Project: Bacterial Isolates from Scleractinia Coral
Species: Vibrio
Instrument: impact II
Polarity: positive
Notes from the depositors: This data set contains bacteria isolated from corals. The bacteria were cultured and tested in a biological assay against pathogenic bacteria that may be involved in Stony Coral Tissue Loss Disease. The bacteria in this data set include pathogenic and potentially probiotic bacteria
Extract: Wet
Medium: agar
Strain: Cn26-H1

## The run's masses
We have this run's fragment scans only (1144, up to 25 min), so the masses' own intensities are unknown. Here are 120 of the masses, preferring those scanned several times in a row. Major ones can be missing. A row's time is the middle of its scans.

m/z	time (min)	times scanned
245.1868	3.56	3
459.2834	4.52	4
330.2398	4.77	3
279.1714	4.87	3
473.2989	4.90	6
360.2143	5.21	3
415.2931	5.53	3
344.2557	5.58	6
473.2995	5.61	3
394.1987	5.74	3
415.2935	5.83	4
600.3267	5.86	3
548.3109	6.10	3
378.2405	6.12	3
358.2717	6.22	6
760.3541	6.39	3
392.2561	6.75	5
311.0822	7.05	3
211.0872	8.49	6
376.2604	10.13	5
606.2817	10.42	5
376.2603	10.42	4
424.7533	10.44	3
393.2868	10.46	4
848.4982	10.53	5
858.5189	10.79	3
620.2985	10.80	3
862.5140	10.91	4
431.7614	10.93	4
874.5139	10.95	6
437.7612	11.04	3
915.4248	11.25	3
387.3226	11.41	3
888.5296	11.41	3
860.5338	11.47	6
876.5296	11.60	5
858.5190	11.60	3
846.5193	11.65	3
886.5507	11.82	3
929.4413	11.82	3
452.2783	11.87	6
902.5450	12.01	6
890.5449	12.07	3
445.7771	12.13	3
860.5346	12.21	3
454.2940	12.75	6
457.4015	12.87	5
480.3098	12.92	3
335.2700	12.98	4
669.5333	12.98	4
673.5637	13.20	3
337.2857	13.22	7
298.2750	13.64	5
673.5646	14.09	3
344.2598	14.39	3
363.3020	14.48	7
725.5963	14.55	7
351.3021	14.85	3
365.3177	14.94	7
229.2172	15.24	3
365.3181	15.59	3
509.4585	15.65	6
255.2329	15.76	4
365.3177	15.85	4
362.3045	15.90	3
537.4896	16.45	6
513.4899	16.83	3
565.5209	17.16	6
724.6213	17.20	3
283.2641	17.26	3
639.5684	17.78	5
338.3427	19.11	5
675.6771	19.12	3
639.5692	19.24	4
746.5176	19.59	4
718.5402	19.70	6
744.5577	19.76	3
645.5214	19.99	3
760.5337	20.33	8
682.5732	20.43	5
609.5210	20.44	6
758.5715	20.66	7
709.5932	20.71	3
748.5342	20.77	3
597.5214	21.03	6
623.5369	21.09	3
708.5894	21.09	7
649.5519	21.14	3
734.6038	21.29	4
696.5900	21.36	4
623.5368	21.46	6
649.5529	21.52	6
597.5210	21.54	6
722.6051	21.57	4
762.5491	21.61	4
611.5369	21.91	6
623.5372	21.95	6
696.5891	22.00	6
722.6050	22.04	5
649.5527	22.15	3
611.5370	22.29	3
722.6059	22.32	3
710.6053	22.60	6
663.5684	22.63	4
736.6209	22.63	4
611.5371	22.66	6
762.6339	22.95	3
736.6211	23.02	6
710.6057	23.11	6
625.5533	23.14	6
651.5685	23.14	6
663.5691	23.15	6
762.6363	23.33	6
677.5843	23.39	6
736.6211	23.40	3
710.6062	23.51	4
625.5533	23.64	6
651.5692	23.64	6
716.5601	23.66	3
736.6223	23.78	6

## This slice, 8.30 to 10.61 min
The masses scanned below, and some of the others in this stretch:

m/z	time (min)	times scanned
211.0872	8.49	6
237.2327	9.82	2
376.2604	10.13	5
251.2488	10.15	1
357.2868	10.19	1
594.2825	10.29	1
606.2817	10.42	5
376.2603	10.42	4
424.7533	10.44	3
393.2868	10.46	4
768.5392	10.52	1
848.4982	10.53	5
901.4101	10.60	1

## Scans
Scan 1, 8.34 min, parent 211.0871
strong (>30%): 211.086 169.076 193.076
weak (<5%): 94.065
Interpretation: Ion C13H11N2O+, likely [M+H]+ of C13H10N2O; structure open. Confidence 0.91.
Fragment ions: 211.086 C13H11N2O+ (precursor); 193.076 C13H9N2+ loss of H2O; 169.076 C11H9N2+ loss of C2H2O
Candidates for C13H10N2O [M+H]+, with the chance of each: 1-acetyl beta carboline, CC(=O)c1nccc2c1[nH]c1ccccc12: 0.37; N-(1-cyanonaphthalen-2-yl)acetamide, CC(=O)Nc1ccc2ccccc2c1C#N: 0.07; something else: 0.56

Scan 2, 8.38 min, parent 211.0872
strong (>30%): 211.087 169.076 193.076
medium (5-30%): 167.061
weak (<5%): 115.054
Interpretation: [M+H]+ of C13H10N2O, probably 1-acetyl beta carboline, CC(=O)c1nccc2c1[nH]c1ccccc12. Confidence 0.74.
Fragment ions: 211.087 C13H11N2O+ (precursor); 193.076 C13H9N2+ loss of H2O; 169.076 C11H9N2+ loss of C2H2O; 167.061 C11H7N2+ loss of C2H4O; 115.054 C9H7+ loss of C4H4N2O
Candidates for C13H10N2O [M+H]+, with the chance of each: 1-acetyl beta carboline, CC(=O)c1nccc2c1[nH]c1ccccc12: 0.74; 1-(3H-benzo[e]benzimidazol-2-yl)ethanone, CC(=O)c1nc2c(ccc3ccccc32)[nH]1: 0.05; something else: 0.21

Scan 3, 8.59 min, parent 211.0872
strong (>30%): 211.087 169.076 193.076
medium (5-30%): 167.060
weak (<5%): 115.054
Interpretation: [M+H]+ of C13H10N2O, probably 1-acetyl beta carboline, CC(=O)c1nccc2c1[nH]c1ccccc12. Confidence 0.74.
Fragment ions: 211.087 C13H11N2O+ (precursor); 193.076 C13H9N2+ loss of H2O; 169.076 C11H9N2+ loss of C2H2O; 167.060 C11H7N2+ loss of C2H4O; 115.054 C9H7+ loss of C4H4N2O
Candidates for C13H10N2O [M+H]+, with the chance of each: 1-acetyl beta carboline, CC(=O)c1nccc2c1[nH]c1ccccc12: 0.74; 1-(3H-benzo[e]benzimidazol-2-yl)ethanone, CC(=O)c1nc2c(ccc3ccccc32)[nH]1: 0.05; something else: 0.21

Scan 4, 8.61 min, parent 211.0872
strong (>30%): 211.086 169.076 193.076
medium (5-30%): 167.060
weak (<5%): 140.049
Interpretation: [M+H]+ of C13H10N2O; best candidate, uncertain: 1-acetyl beta carboline, CC(=O)c1nccc2c1[nH]c1ccccc12. Confidence 0.57.
Fragment ions: 211.086 C13H11N2O+ (precursor); 193.076 C13H9N2+ loss of H2O; 169.076 C11H9N2+ loss of C2H2O; 167.060 C11H7N2+ loss of C2H4O; 140.049 C10H6N+ loss of C3H5NO
Candidates for C13H10N2O [M+H]+, with the chance of each: 1-acetyl beta carboline, CC(=O)c1nccc2c1[nH]c1ccccc12: 0.57; 1-(9H-pyrido[3,4-b]indol-3-yl)ethanone, CC(=O)c1cc2c(cn1)[nH]c1ccccc12: 0.04; something else: 0.39

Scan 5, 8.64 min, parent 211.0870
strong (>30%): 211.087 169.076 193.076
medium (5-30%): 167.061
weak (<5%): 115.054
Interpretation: [M+H]+ of C13H10N2O, probably 1-acetyl beta carboline, CC(=O)c1nccc2c1[nH]c1ccccc12. Confidence 0.74.
Fragment ions: 211.087 C13H11N2O+ (precursor); 193.076 C13H9N2+ loss of H2O; 169.076 C11H9N2+ loss of C2H2O; 167.061 C11H7N2+ loss of C2H4O; 115.054 C9H7+ loss of C4H4N2O
Candidates for C13H10N2O [M+H]+, with the chance of each: 1-acetyl beta carboline, CC(=O)c1nccc2c1[nH]c1ccccc12: 0.74; 1-(3H-benzo[e]benzimidazol-2-yl)ethanone, CC(=O)c1nc2c(ccc3ccccc32)[nH]1: 0.05; something else: 0.21

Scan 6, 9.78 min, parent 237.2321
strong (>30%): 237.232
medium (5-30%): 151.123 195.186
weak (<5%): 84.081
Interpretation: Ion formula probably C15H29N2+. This scan alone may not settle the call. Confidence 0.82.
Fragment ions: 237.232 C15H29N2+ (precursor); 195.186 C12H23N2+ loss of C3H6; 151.123 C9H15N2+ loss of C6H14; 84.081 C5H10N+

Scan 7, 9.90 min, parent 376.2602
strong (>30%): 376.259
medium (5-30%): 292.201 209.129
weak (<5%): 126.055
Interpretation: [M+H]+ of C21H33N3O3; best candidate, uncertain: CC(C)(C)C(=O)Nc1cc(NC(=O)C(C)(C)C)cc(NC(=O)C(C)(C)C)c1. Confidence 0.55.
Fragment ions: 376.259 C21H34N3O3+ (precursor); 292.201 C16H26N3O2+ loss of C5H8O; 209.129 C11H17N2O2+; 126.055 C6H8NO2+
Candidates for C21H33N3O3 [M+H]+, with the chance of each: CC(C)(C)C(=O)Nc1cc(NC(=O)C(C)(C)C)cc(NC(=O)C(C)(C)C)c1: 0.55; something else: 0.45

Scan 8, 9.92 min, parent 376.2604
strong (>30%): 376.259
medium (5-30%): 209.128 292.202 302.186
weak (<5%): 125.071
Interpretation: [M+H]+ of C21H33N3O3, probably CC(C)(C)C(=O)Nc1cc(NC(=O)C(C)(C)C)cc(NC(=O)C(C)(C)C)c1. Confidence 0.72. Likely class: Benzene and substituted derivatives.
Fragment ions: 376.259 C21H34N3O3+ (precursor); 302.186 C17H24N3O2+ loss of C4H10O; 292.202 C16H26N3O2+ from *Nc1cc(NC(=O)C(C)(C)C)cc(NC(=O)C(C)(C)C)c1; 209.128 C11H17N2O2+; 125.071 C6H9N2O+
Candidates for C21H33N3O3 [M+H]+, with the chance of each: CC(C)(C)C(=O)Nc1cc(NC(=O)C(C)(C)C)cc(NC(=O)C(C)(C)C)c1: 0.72; something else: 0.28

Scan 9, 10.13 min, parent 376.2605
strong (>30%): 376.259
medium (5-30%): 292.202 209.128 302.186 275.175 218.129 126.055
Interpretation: [M+H]+ of C21H33N3O3; best candidate, uncertain: CC(C)(C)C(=O)Nc1cc(NC(=O)C(C)(C)C)cc(NC(=O)C(C)(C)C)c1. Confidence 0.68. Likely class: Benzene and substituted derivatives.
Fragment ions: 376.259 C21H34N3O3+ (precursor); 302.186 C17H24N3O2+ loss of C4H10O; 292.202 C16H26N3O2+ loss of C5H8O; 275.175 C16H23N2O2+; 218.129 C12H16N3O+; 209.128 C11H17N2O2+; 126.055 C6H8NO2+
Candidates for C21H33N3O3 [M+H]+, with the chance of each: CC(C)(C)C(=O)Nc1cc(NC(=O)C(C)(C)C)cc(NC(=O)C(C)(C)C)c1: 0.68; something else: 0.32

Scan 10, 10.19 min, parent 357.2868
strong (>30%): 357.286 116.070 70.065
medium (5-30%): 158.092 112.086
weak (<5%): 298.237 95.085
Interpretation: Level 3: C18H36N4O3 | [M+H]+ | Arg-C12:0 or isomer | CCCCCCCCCCCC(=O)NC(CCCN=C(N)N)C(=O)O Branching and double-bond position are not determined by this spectrum.
Fragment ions: 357.286 C18H37N4O3+ (precursor); 298.237 C17H32NO3+ loss of CH5N3; 158.092 C6H12N3O2+; 116.070 C5H10NO2+; 112.086 C5H10N3+; 95.085 C7H11+; 70.065 C4H8N+

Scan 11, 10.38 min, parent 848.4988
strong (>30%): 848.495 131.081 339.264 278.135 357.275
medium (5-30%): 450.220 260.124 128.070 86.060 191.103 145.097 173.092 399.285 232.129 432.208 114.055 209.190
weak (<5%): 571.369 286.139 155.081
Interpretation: Ion C38H70N7O14+, likely [M+H]+ of C38H69N7O14; structure open. Confidence 0.90.
Fragment ions: 848.495 C38H70N7O14+ (precursor); 339.264 C19H35N2O3+; 278.135 C10H20N3O6+; 260.124 C10H18N3O5+; 232.129 C9H18N3O4+; 209.190 C14H25O+; 191.103 C7H15N2O4+; 173.092 C7H13N2O3+; 145.097 C6H13N2O2+; 131.081 C5H11N2O2+; 128.070 C6H10NO2+; 114.055 C5H8NO2+; 86.060 C4H8NO+
Candidates for C38H69N7O14 [M+H]+, with the chance of each: CCCCCCCCCCCC(O)CC(=O)NC(CCCN(O)C(C)=O)C(=O)NC(CCCN(O)C(C)=O)C(=O)NC(CO)C(=O)NC(CCCN(O)C(C)=O)C(=O)O (in silico): 0.20; something else: 0.80

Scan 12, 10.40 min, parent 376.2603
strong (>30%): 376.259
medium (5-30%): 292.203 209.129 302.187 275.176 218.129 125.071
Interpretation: Composition C21H34N3O3+; not identified further. Confidence 0.94. Likely class: Benzene and substituted derivatives.
Fragment ions: 376.259 C21H34N3O3+ (precursor); 302.187 C17H24N3O2+ loss of C4H10O; 292.203 C16H26N3O2+ loss of C5H8O; 275.176 C16H23N2O2+; 218.129 C12H16N3O+; 209.129 C11H17N2O2+; 125.071 C6H9N2O+

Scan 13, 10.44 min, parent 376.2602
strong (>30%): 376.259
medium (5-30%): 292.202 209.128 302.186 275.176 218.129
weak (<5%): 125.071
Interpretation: Composition C21H34N3O3+; not identified further. Confidence 0.94.
Fragment ions: 376.259 C21H34N3O3+ (precursor); 302.186 C17H24N3O2+ loss of C4H10O; 292.202 C16H26N3O2+ loss of C5H8O; 275.176 C16H23N2O2+; 218.129 C12H16N3O+; 209.128 C11H17N2O2+; 125.071 C6H9N2O+

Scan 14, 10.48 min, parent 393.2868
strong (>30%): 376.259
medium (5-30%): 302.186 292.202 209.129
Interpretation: [M+NH4]+ of C21H33N3O3; best candidate, uncertain: CC(C)(C)C(=O)Nc1cc(NC(=O)C(C)(C)C)cc(NC(=O)C(C)(C)C)c1. Confidence 0.65. Likely class: Benzene and substituted derivatives.
Fragment ions: 376.259 C21H34N3O3+ loss of NH3; 302.186 C19H26O3+•; 292.202 C16H26N3O2+; 209.129 C11H17N2O2+
Candidates for C21H33N3O3 [M+NH4]+, with the chance of each: CC(C)(C)C(=O)Nc1cc(NC(=O)C(C)(C)C)cc(NC(=O)C(C)(C)C)c1: 0.65; N-[3,5-bis(2-methylbutanoylamino)phenyl]-2-methylbutanamide, CCC(C)C(=O)Nc1cc(NC(=O)C(C)CC)cc(NC(=O)C(C)CC)c1: 0.05; something else: 0.30

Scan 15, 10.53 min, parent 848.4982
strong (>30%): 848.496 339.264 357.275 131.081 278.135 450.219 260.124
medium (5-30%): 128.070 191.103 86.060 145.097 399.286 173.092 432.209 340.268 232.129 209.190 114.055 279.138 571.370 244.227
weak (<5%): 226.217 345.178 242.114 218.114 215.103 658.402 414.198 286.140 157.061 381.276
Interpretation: Ion C38H70N7O14+, likely [M+H]+ of C38H69N7O14; structure open. Confidence 0.90.
Fragment ions: 848.496 C38H70N7O14+ (precursor); 345.178 C14H25N4O6+; 339.264 C19H35N2O3+; 260.124 C10H18N3O5+; 244.227 C14H30NO2+; 232.129 C9H18N3O4+; 226.217 C14H28NO+; 218.114 C8H16N3O4+; 209.190 C14H25O+; 191.103 C7H15N2O4+; 173.092 C7H13N2O3+; 145.097 C6H13N2O2+; 131.081 C5H11N2O2+; 128.070 C6H10NO2+; 114.055 C5H8NO2+; 86.060 C4H8NO+
Candidates for C38H69N7O14 [M+H]+, with the chance of each: CCCCCCCCCCCC(O)CC(=O)NC(CCCN(O)C(C)=O)C(=O)NC(CCCN(O)C(C)=O)C(=O)NC(CO)C(=O)NC(CCCN(O)C(C)=O)C(=O)O (in silico): 0.20; something else: 0.80

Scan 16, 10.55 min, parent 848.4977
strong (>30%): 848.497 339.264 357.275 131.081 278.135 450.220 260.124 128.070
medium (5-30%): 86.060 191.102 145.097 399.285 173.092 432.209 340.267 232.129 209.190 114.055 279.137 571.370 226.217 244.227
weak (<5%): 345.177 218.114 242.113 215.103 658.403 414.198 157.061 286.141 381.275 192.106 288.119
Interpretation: Ion C38H70N7O14+, likely [M+H]+ of C38H69N7O14; structure open. Confidence 0.90.
Fragment ions: 848.497 C38H70N7O14+ (precursor); 345.177 C14H25N4O6+; 339.264 C19H35N2O3+; 278.135 C10H20N3O6+; 260.124 C10H18N3O5+; 244.227 C14H30NO2+; 242.113 C10H16N3O4+; 232.129 C9H18N3O4+; 226.217 C14H28NO+; 218.114 C8H16N3O4+; 209.190 C14H25O+; 191.102 C7H15N2O4+; 173.092 C7H13N2O3+; 145.097 C6H13N2O2+; 131.081 C5H11N2O2+; 128.070 C6H10NO2+; 114.055 C5H8NO2+; 86.060 C4H8NO+
Candidates for C38H69N7O14 [M+H]+, with the chance of each: CCCCCCCCCCCC(O)CC(=O)NC(CCCN(O)C(C)=O)C(=O)NC(CCCN(O)C(C)=O)C(=O)NC(CO)C(=O)NC(CCCN(O)C(C)=O)C(=O)O (in silico): 0.20; something else: 0.80

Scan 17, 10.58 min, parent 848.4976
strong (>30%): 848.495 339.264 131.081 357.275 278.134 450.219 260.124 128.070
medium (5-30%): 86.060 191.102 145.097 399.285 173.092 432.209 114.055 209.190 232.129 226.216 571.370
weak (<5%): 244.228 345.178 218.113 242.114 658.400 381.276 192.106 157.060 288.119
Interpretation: Ion C38H70N7O14+, likely [M+H]+ of C38H69N7O14; structure open. Confidence 0.90.
Fragment ions: 848.495 C38H70N7O14+ (precursor); 345.178 C14H25N4O6+; 339.264 C19H35N2O3+; 278.134 C10H20N3O6+; 260.124 C10H18N3O5+; 244.228 C14H30NO2+; 242.114 C10H16N3O4+; 232.129 C9H18N3O4+; 226.216 C14H28NO+; 218.113 C8H16N3O4+; 209.190 C14H25O+; 191.102 C7H15N2O4+; 173.092 C7H13N2O3+; 145.097 C6H13N2O2+; 131.081 C5H11N2O2+; 128.070 C6H10NO2+; 114.055 C5H8NO2+; 86.060 C4H8NO+
Candidates for C38H69N7O14 [M+H]+, with the chance of each: CCCCCCCCCCCC(O)CC(=O)NC(CCCN(O)C(C)=O)C(=O)NC(CCCN(O)C(C)=O)C(=O)NC(CO)C(=O)NC(CCCN(O)C(C)=O)C(=O)O (in silico): 0.20; something else: 0.80

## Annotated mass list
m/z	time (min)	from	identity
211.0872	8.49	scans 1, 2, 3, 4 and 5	likely 1-acetyl beta carboline, C13H10N2O [M+H]+
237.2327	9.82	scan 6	tentatively C15H29N2+
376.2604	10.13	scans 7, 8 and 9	likely CC(C)(C)C(=O)Nc1cc(NC(=O)C(C)(C)C)cc(NC(=O)C(C)(C)C)c1, C21H33N3O3 [M+H]+, usually a lab contaminant
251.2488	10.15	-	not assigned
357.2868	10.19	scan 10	tentatively Arg-C12:0 or an isomer, C18H36N4O3 [M+H]+
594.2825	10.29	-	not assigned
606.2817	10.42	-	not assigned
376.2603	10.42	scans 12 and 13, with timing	probably [M+H]+ of the molecule that gives 393.2868 (C21H33N3O3), usually a lab contaminant
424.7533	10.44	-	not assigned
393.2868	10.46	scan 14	tentatively CC(C)(C)C(=O)Nc1cc(NC(=O)C(C)(C)C)cc(NC(=O)C(C)(C)C)c1, C21H33N3O3 [M+NH4]+, usually a lab contaminant
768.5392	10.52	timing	probably [2M+NH4]+ of the molecule that gives 393.2868 (C21H33N3O3), usually a lab contaminant
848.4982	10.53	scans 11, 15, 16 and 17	probably C38H69N7O14 [M+H]+
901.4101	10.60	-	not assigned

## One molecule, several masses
- At 10.46 min, 3 masses probably come from one molecule, tentatively CC(C)(C)C(=O)Nc1cc(NC(=O)C(C)(C)C)cc(NC(=O)C(C)(C)C)c1 (C21H33N3O3), usually a lab contaminant: 393.2868 [M+NH4]+, 376.2603 [M+H]+ and 768.5392 [2M+NH4]+.